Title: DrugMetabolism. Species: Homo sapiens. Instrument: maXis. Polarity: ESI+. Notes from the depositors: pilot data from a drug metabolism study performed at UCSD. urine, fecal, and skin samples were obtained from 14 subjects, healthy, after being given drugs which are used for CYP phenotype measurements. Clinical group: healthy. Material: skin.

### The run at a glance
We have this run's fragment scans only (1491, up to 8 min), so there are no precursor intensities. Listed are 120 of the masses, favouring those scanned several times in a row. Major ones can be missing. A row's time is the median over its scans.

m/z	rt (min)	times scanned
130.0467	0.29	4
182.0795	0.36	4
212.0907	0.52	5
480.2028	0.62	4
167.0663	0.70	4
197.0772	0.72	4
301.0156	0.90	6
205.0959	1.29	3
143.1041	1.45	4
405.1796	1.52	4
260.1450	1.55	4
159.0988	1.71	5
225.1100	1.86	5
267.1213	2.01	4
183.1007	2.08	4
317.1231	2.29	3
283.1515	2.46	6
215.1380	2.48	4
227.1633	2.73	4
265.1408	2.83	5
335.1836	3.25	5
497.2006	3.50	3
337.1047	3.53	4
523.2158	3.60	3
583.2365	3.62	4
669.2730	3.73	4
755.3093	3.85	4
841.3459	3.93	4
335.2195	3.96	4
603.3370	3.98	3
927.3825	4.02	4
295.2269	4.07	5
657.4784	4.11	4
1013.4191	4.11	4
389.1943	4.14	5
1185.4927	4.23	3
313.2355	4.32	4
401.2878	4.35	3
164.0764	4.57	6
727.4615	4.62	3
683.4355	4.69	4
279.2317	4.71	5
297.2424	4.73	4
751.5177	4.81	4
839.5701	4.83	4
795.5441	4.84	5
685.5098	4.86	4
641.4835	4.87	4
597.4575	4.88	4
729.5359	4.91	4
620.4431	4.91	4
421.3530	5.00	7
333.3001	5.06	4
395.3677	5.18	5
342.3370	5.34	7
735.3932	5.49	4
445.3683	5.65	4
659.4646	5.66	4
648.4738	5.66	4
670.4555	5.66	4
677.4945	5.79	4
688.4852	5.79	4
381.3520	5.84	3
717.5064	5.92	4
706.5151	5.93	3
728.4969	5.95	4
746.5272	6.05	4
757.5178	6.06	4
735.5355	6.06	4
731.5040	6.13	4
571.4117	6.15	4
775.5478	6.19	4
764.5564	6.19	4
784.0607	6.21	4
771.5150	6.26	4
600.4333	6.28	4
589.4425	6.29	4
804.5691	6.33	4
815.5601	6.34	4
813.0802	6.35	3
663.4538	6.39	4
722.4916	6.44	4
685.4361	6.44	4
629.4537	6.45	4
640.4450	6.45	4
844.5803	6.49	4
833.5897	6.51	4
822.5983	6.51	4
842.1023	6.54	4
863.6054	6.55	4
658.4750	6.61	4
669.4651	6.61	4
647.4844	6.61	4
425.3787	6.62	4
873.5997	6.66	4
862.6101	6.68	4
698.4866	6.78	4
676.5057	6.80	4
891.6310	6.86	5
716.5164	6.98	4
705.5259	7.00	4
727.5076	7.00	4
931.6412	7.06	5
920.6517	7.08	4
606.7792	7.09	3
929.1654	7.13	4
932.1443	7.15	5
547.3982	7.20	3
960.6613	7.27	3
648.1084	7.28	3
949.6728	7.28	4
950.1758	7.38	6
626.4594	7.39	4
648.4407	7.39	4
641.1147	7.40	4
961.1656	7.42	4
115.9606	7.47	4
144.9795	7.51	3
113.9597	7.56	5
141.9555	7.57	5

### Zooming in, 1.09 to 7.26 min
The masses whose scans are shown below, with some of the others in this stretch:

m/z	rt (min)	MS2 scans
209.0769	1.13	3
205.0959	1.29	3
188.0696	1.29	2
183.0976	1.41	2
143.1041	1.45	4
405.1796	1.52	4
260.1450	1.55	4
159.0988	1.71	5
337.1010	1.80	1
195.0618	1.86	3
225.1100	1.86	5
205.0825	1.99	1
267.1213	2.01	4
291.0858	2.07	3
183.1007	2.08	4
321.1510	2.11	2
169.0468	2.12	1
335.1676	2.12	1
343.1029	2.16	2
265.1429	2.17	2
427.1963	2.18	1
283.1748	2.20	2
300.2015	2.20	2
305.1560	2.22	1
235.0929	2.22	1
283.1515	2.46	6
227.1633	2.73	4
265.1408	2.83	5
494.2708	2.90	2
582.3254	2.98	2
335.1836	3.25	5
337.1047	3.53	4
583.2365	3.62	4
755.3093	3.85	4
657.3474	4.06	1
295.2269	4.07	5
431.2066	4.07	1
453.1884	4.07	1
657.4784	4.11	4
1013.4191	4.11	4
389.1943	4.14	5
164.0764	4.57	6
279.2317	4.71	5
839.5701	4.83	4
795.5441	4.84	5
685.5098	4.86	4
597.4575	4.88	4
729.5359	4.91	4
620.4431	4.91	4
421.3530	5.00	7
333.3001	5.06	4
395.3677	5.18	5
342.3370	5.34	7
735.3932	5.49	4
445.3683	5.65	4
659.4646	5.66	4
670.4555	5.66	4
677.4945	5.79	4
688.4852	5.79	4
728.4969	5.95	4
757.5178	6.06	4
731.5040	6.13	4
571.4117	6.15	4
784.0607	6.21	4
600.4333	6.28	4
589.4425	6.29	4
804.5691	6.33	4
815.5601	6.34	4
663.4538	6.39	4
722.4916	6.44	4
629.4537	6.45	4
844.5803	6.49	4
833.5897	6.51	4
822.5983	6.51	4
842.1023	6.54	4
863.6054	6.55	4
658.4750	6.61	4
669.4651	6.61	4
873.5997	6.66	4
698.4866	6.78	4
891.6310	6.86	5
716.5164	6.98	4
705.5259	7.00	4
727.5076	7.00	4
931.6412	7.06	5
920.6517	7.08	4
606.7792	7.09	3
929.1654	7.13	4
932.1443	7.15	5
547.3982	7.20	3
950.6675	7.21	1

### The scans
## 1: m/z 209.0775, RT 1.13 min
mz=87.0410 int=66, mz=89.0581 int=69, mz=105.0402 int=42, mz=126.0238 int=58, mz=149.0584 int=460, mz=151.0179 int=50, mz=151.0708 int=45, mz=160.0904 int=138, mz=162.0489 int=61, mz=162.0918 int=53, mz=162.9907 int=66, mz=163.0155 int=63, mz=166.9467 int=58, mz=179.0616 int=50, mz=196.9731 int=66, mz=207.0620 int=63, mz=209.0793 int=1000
Tentative composition C9H14NaO4+. This scan alone may not settle the call.

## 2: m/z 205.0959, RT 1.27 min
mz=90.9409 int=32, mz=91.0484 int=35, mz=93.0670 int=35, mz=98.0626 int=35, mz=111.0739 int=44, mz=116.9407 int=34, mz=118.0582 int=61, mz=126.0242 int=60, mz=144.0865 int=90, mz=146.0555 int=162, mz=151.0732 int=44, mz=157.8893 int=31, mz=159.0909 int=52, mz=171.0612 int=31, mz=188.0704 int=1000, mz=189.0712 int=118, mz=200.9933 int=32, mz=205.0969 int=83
Likely Tryptophan, NC(Cc1c[nH]c2ccccc12)C(=O)O (C11H12N2O2, [M+H]+). This scan alone may not settle the call.
Peaks: m/z 151.0732 C9H11O2+ (C2H2N2 lost); m/z 159.0909 C10H11N2+ tryptophan immonium; m/z 188.0704 C11H10NO2+ (NH3 lost); m/z 205.0969 C11H13N2O2+ precursor
Candidates for C11H12N2O2 [M+H]+, with the chance of each: 87% Tryptophan, NC(Cc1c[nH]c2ccccc12)C(=O)O; 13% other

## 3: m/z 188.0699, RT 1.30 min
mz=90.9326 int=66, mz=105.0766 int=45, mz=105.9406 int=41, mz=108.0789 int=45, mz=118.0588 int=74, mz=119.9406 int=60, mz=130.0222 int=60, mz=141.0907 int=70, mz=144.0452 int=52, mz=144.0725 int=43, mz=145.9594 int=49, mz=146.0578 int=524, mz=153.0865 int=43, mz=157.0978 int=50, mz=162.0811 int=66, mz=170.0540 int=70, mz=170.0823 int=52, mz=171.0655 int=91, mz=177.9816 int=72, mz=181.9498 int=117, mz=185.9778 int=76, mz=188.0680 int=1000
Appears at about the same time as scan 2, and together they fit one molecule, C11H12N2O2, as [M+H]+ there and [M+H-NH3]+ here. So this ion is probably C11H10NO2+.

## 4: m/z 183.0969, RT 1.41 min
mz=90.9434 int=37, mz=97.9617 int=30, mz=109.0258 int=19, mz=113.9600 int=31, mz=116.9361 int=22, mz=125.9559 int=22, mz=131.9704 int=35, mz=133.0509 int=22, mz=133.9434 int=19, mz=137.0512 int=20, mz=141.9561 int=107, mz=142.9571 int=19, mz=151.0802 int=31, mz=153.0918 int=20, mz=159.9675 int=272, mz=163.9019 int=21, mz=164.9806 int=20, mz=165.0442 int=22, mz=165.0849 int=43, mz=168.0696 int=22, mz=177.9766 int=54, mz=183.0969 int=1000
Likely inorganic or metal-containing ion. This scan alone may not settle the call.

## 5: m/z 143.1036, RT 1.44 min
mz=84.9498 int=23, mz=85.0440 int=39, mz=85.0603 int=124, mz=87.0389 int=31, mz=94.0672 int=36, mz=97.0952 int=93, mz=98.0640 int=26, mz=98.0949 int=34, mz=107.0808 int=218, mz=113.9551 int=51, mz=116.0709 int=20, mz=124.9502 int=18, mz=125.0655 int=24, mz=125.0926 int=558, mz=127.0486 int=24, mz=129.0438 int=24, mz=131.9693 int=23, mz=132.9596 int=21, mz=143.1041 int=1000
Tentative composition C6H16NaO2+. Another ion of the same compound would help confirm this.
Peaks: m/z 125.0926 C6H14NaO+ (H2O lost); m/z 143.1041 C6H16NaO2+ precursor

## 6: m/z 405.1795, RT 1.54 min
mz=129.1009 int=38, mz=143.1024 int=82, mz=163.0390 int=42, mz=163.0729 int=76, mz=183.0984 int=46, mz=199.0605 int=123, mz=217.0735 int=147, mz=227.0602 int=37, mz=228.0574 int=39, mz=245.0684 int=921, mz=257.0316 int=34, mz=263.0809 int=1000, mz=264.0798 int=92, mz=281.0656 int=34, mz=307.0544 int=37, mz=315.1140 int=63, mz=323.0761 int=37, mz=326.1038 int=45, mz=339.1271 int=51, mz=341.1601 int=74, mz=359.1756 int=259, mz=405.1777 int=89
Tentative composition C24H25N2O4+. This scan alone may not settle the call.
Peaks: m/z 163.0390 C9H7O3+; m/z 163.0729 C10H11O2+; m/z 217.0735 C15H9N2+; m/z 245.0684 C16H9N2O+; m/z 263.0809 C16H11N2O2+; m/z 315.1140 C20H15N2O2+ (C4H10O2 lost); m/z 359.1756 C23H23N2O2+ (CH2O2 lost); m/z 405.1777 C24H25N2O4+ precursor

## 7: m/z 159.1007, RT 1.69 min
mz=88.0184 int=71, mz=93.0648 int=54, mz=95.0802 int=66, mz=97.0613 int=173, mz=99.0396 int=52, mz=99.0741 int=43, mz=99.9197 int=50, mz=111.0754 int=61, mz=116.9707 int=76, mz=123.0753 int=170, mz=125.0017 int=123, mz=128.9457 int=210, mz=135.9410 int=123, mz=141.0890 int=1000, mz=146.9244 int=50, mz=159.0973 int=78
C8H15O3+; most likely C8H14O3 as [M+H]+. No structure assigned. This scan alone may not settle the call.
Peaks: m/z 141.0890 C8H13O2+ (H2O lost)

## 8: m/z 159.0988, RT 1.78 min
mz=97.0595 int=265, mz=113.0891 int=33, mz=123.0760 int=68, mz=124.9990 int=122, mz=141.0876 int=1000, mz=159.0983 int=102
Tentative composition C6H16NaO3+. Another ion of the same compound would help confirm this.
Peaks: m/z 141.0876 C6H14NaO2+ (H2O lost); m/z 159.0983 C6H16NaO3+ precursor

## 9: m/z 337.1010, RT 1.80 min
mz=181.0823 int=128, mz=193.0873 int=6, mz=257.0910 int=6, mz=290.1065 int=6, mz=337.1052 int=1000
Tentative composition C18H18NaO5+. Another ion of the same compound would help confirm this.

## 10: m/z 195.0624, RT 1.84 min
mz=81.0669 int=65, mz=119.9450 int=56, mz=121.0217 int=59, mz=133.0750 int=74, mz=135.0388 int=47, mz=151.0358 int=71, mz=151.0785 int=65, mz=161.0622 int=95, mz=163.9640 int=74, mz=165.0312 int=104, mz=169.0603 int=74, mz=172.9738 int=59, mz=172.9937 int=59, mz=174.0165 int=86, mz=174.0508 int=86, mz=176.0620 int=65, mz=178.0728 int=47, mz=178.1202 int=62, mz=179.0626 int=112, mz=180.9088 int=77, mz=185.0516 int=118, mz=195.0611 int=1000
Tentative composition C8H12NaO4+. This scan alone may not settle the call.

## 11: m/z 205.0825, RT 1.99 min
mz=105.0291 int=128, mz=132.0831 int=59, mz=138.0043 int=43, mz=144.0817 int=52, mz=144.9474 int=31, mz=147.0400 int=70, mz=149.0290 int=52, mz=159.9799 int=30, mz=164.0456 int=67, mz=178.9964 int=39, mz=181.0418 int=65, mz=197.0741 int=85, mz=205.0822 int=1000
Tentative composition C10H14NaO3+. This scan alone may not settle the call.

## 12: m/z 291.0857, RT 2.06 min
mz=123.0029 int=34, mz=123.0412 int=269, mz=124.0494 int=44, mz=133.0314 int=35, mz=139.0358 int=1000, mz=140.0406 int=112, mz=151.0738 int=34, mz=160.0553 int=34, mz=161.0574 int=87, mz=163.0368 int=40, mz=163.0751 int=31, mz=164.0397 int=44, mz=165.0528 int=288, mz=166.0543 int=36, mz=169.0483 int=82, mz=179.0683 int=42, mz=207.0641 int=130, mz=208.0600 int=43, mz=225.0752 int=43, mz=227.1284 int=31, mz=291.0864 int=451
Ion formula C15H15O6+; adduct and structure open. This scan alone may not settle the call. Some main peaks are unassigned, so the spectrum may be mixed.

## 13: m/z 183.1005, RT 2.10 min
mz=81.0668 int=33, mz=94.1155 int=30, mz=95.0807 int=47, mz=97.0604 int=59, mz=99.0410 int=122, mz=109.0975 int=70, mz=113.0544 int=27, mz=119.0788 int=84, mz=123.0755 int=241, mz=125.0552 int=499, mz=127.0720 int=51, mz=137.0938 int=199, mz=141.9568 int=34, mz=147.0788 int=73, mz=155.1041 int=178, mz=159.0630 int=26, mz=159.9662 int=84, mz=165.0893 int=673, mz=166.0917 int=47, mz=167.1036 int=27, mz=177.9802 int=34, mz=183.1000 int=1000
Tentative composition C10H15O3+.

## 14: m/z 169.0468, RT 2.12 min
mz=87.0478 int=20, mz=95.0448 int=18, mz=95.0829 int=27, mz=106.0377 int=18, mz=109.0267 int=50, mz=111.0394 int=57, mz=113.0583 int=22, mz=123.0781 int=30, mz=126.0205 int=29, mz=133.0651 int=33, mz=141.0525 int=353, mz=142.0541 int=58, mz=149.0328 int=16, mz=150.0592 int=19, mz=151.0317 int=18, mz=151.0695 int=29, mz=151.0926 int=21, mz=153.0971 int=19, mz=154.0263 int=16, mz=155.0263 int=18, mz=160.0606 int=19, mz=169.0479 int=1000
Tentative composition C6H10NaO4+. This scan alone may not settle the call.
Peaks: m/z 95.0448 C4H8NaO+ (C2H2O3 lost); m/z 109.0267 C4H6NaO2+ (C2H4O2 lost); m/z 141.0525 C5H10NaO3+ (CO lost); m/z 169.0479 C6H10NaO4+ precursor

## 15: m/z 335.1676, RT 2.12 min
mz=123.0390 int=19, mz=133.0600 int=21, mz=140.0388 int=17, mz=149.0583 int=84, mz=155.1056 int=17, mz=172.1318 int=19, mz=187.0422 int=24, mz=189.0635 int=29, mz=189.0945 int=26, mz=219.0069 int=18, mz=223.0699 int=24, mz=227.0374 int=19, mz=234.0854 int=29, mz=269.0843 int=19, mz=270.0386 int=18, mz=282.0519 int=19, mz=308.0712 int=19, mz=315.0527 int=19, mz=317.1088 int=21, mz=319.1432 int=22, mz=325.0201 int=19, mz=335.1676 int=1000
Ion formula C13H28NaO8+; adduct and structure open. Another ion of the same compound would help confirm this.

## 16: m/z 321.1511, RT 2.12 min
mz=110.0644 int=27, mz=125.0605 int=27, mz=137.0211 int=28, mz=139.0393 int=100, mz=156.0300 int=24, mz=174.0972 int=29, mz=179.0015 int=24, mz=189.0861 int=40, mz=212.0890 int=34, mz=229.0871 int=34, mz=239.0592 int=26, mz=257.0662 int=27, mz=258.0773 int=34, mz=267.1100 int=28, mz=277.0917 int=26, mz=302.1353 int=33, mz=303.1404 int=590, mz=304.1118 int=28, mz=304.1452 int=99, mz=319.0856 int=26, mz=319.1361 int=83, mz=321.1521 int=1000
Mass differences fit H2O to 303.1404. No confident formula. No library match.

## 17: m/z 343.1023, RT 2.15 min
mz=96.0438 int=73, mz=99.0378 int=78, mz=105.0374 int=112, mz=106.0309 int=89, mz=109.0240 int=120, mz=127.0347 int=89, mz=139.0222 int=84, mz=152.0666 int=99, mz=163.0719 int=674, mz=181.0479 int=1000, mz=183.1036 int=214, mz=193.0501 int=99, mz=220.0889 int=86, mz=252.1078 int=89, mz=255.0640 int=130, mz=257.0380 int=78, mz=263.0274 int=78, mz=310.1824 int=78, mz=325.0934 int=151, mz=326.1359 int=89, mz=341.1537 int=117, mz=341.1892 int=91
Ion formula C15H19O9+; adduct and structure open. This scan alone may not settle the call.

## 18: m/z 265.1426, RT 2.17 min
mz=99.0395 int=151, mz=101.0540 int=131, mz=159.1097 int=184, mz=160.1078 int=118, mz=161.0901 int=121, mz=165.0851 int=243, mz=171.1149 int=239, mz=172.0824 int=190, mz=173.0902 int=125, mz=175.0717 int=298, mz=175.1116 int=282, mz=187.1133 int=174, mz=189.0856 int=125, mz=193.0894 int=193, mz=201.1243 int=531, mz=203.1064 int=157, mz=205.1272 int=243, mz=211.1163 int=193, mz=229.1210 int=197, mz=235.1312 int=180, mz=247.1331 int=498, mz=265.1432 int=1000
C15H21O4+; most likely C15H20O4 as [M+H]+. No structure assigned.

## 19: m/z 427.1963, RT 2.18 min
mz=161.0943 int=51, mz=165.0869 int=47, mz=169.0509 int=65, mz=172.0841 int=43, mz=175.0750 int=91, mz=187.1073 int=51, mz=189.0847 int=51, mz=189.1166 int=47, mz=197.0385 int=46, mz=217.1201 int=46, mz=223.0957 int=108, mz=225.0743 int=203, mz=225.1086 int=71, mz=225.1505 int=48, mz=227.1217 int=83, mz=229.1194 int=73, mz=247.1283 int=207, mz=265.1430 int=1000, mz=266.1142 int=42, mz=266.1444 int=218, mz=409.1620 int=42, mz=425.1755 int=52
C21H31O9+; most likely C21H30O9 as [M+H]+. No structure assigned. This scan alone may not settle the call.
Peaks: m/z 161.0943 C11H13O+; m/z 175.0750 C11H11O2+; m/z 217.1201 C14H17O2+; m/z 223.0957 C12H15O4+; m/z 225.0743 C11H13O5+; m/z 229.1194 C15H17O2+; m/z 265.1430 C15H21O4+

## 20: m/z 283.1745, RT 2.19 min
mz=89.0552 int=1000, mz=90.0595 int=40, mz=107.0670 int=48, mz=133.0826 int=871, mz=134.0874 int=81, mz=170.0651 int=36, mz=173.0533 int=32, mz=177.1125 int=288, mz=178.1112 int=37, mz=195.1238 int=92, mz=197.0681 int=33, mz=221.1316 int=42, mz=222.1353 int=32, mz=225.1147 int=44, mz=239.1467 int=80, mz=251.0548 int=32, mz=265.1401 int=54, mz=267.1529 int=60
Ion formula C12H27O7+; adduct and structure open. This scan alone may not settle the call. Some main peaks are unassigned, so the spectrum may be mixed.

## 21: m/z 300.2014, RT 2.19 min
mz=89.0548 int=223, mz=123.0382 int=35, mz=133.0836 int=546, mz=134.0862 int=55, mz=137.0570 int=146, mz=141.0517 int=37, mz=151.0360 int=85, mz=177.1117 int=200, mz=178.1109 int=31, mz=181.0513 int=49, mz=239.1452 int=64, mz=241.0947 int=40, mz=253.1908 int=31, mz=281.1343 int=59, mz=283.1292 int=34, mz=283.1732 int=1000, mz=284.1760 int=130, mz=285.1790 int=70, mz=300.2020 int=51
Tentative composition C12H30NO7+. Another ion of the same compound would help confirm this.
Peaks: m/z 133.0836 C6H13O3+; m/z 283.1732 C12H27O7+ (NH3 lost); m/z 300.2020 C12H30NO7+ precursor

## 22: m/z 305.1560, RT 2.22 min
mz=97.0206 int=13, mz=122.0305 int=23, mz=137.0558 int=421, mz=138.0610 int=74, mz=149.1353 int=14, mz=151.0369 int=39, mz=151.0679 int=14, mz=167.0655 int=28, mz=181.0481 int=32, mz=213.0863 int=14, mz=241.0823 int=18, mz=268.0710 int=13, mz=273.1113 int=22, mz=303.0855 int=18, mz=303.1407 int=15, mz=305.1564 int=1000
[M+Na]+ of C12H26O7; best candidate, uncertain: Hexaethylene glycol, OCCOCCOCCOCCOCCOCCO. Another ion of the same compound would help confirm this.

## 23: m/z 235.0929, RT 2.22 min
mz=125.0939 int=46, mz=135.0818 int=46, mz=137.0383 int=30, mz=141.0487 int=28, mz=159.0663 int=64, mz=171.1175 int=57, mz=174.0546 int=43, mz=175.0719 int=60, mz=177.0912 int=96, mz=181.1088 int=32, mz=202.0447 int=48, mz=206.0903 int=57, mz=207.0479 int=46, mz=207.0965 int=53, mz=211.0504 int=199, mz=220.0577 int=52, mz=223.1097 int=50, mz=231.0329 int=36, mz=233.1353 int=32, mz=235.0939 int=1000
Tentative composition C11H16NaO4+. Another ion of the same compound would help confirm this.

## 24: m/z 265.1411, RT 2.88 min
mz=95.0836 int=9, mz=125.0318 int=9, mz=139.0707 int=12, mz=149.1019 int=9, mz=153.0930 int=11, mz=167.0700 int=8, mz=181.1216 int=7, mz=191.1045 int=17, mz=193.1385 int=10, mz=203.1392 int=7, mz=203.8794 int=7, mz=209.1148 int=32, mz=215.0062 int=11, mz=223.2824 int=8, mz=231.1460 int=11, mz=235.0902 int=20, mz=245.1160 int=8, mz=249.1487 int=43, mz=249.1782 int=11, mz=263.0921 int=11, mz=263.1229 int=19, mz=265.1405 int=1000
Ion formula C15H21O4+; adduct and structure open. This scan alone may not settle the call.

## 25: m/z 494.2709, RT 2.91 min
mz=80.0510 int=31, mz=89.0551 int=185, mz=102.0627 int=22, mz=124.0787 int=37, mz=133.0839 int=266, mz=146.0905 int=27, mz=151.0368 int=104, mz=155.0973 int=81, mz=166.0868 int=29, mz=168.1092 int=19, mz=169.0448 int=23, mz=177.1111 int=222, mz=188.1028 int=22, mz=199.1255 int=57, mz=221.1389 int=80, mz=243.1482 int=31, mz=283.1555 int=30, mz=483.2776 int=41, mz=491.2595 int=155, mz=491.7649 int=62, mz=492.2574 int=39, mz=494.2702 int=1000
Tentative composition C26H40NO8+. Another ion of the same compound would help confirm this.

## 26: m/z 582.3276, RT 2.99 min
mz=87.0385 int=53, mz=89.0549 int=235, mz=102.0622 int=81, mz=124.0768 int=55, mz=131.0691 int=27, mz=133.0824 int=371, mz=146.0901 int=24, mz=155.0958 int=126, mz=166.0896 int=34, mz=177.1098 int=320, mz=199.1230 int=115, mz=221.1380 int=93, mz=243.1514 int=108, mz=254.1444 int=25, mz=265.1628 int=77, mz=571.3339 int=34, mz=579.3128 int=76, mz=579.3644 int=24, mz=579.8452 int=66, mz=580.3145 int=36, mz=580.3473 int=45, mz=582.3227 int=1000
Small ions: 146.0901 C5H12N3O2+, 124.0768 C7H10NO+. No confident formula. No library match.

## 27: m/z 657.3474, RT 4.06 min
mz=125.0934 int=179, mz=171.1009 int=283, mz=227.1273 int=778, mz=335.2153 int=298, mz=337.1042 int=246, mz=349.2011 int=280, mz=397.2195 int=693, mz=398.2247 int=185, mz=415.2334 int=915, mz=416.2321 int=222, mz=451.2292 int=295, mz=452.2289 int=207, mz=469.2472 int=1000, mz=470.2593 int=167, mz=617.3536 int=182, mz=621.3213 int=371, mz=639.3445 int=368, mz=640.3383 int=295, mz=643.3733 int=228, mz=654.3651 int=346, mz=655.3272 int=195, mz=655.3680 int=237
Mass differences fit 2 H2O to 621.3213. No confident formula. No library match.

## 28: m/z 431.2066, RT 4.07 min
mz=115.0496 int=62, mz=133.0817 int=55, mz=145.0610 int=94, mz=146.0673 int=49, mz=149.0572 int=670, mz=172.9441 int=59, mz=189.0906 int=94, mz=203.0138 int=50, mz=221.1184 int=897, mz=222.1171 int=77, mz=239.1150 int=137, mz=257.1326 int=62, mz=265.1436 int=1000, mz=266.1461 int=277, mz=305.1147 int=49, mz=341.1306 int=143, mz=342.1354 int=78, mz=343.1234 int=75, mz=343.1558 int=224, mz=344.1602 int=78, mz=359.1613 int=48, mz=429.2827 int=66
Tentative composition C24H31O7+. This scan alone may not settle the call.
Peaks: m/z 189.0906 C12H13O2+; m/z 221.1184 C13H17O3+; m/z 265.1436 C15H21O4+; m/z 343.1558 C20H23O5+ (C4H8O2 lost); m/z 359.1613 C24H23O3+

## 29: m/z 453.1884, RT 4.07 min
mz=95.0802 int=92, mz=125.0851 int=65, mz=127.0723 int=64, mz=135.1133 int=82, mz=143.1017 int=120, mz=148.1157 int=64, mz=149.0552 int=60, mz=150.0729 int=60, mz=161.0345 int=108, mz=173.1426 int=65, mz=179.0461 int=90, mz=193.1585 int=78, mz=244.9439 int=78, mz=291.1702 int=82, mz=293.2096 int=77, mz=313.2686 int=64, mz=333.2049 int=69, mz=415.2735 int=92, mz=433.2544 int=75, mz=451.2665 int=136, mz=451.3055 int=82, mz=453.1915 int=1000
Tentative composition C24H30NaO7+. Another ion of the same compound would help confirm this.

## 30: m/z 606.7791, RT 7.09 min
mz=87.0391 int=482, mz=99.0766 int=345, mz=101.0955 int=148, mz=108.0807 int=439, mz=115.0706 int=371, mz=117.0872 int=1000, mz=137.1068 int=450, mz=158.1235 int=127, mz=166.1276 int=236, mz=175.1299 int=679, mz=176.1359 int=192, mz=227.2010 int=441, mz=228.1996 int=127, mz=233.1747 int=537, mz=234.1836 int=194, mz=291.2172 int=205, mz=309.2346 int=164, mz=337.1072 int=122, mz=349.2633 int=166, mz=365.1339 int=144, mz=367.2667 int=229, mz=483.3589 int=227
Small ions: 108.0807 C7H10N+. No confident formula. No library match.

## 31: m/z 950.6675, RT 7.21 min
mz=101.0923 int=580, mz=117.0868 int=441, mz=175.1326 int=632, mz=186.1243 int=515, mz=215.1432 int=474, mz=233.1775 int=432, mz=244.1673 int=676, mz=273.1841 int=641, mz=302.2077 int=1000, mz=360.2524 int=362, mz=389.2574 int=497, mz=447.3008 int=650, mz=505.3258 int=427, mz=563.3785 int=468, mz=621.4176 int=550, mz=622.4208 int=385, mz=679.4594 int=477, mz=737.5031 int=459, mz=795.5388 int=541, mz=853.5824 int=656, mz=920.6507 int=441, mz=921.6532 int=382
Mass differences fit CH2O to 920.6507. No confident formula. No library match.

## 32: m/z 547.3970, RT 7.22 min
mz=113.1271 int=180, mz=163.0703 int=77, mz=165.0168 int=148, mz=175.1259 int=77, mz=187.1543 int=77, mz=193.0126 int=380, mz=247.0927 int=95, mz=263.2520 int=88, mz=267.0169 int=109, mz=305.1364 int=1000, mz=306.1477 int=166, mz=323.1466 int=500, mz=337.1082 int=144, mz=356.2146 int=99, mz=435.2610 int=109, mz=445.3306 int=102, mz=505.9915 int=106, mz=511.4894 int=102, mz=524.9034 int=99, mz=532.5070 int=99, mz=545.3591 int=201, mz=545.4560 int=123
C33H55O6+; most likely C33H54O6 as [M+H]+. No structure assigned.
Peaks: m/z 165.0168 C8H5O4+; m/z 193.0126 C9H5O5+; m/z 247.0927 C14H15O4+; m/z 305.1364 C17H21O5+; m/z 323.1466 C17H23O6+; m/z 445.3306 C28H45O4+
Candidates for C33H54O6 [M+H]+, with the chance of each: 24% Tris(2-ethylhexyl)trimellitate, CCCCC(CC)COC(=O)c1ccc(C(=O)OCC(CC)CCCC)c(C(=O)OCC(CC)CCCC)c1; 15% trioctyl benzene-1,2,4-tricarboxylate, CCCCCCCCOC(=O)c1ccc(C(=O)OCCCCCCCC)c(C(=O)OCCCCCCCC)c1; 61% other

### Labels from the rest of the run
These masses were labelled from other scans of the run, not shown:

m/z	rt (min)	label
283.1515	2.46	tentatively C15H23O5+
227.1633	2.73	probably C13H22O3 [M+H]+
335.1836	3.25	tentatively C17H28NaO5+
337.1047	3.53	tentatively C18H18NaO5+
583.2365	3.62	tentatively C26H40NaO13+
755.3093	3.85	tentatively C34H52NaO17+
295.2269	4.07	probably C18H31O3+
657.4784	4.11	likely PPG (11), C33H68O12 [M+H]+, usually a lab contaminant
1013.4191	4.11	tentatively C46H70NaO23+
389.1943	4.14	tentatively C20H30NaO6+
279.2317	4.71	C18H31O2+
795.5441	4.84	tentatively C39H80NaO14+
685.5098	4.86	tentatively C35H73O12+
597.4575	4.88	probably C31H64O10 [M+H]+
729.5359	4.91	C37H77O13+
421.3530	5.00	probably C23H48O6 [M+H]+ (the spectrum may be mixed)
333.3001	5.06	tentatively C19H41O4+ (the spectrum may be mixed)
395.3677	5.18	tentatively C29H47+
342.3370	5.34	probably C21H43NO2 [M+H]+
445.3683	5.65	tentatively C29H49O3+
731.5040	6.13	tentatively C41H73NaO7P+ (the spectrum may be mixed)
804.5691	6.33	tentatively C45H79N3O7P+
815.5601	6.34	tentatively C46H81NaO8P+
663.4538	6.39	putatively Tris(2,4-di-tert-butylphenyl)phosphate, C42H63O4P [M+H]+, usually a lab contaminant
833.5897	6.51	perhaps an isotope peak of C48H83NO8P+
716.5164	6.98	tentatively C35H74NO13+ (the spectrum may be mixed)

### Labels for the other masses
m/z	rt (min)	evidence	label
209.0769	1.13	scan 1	tentatively C9H14NaO4+
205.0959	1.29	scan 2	likely Tryptophan, C11H12N2O2 [M+H]+
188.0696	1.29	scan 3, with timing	probably [M+H-NH3]+ of the molecule that gives 205.0959 (likely Tryptophan)
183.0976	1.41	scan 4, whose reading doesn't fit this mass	unassigned
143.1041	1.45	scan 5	tentatively C6H16NaO2+
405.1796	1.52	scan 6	tentatively C24H25N2O4+
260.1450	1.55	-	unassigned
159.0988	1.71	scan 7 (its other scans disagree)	probably C8H14O3 [M+H]+
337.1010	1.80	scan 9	tentatively C18H18NaO5+
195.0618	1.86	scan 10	tentatively C8H12NaO4+
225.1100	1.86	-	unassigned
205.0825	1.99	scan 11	tentatively C10H14NaO3+
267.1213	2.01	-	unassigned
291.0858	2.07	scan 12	probably C15H15O6+ (the spectrum may be mixed)
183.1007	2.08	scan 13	tentatively C10H15O3+
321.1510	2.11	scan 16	unassigned
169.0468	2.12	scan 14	tentatively C6H10NaO4+
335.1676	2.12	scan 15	probably C13H28NaO8+
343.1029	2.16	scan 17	probably C15H19O9+
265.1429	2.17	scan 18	probably C15H20O4 [M+H]+
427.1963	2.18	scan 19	probably C21H30O9 [M+H]+
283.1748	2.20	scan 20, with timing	probably [M+H]+ of the molecule that gives 305.1560 (tentatively Hexaethylene glycol), usually a lab contaminant
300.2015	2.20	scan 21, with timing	probably [M+NH4]+ of the molecule that gives 305.1560 (tentatively Hexaethylene glycol), usually a lab contaminant
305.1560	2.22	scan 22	tentatively Hexaethylene glycol, C12H26O7 [M+Na]+, usually a lab contaminant
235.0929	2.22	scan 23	tentatively C11H16NaO4+
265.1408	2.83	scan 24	probably C15H21O4+
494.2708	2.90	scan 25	tentatively C26H40NO8+
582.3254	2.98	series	probably an ethoxylated polymer, in a series 44.026 Da apart in neutral mass
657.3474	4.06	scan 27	unassigned
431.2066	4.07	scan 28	tentatively C24H31O7+
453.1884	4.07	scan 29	tentatively C24H30NaO7+
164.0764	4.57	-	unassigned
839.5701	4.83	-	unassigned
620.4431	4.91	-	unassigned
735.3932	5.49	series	probably an ethoxylated polymer, in a series 44.026 Da apart in neutral mass
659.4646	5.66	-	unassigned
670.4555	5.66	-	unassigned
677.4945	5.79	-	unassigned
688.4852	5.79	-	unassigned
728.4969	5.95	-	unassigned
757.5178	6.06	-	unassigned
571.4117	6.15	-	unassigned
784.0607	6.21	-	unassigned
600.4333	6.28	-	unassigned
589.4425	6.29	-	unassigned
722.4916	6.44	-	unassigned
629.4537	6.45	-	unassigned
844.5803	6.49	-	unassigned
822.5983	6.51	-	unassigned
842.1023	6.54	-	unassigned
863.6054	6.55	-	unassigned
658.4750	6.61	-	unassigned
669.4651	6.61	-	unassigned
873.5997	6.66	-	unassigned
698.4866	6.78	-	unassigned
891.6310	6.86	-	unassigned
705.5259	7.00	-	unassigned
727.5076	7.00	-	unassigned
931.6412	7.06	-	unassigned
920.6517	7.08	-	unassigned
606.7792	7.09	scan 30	unassigned
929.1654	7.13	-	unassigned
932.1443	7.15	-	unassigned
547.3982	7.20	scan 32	probably C33H54O6 [M+H]+
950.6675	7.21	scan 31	unassigned

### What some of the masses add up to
- At 1.29 min, 2 masses probably come from one molecule, likely Tryptophan (C11H12N2O2): 205.0959 [M+H]+ and 188.0696 [M+H-NH3]+.
- At 2.22 min, 3 masses probably come from one molecule, tentatively Hexaethylene glycol (C12H26O7), usually a lab contaminant: 305.1560 [M+Na]+, 283.1748 [M+H]+ and 300.2015 [M+NH4]+.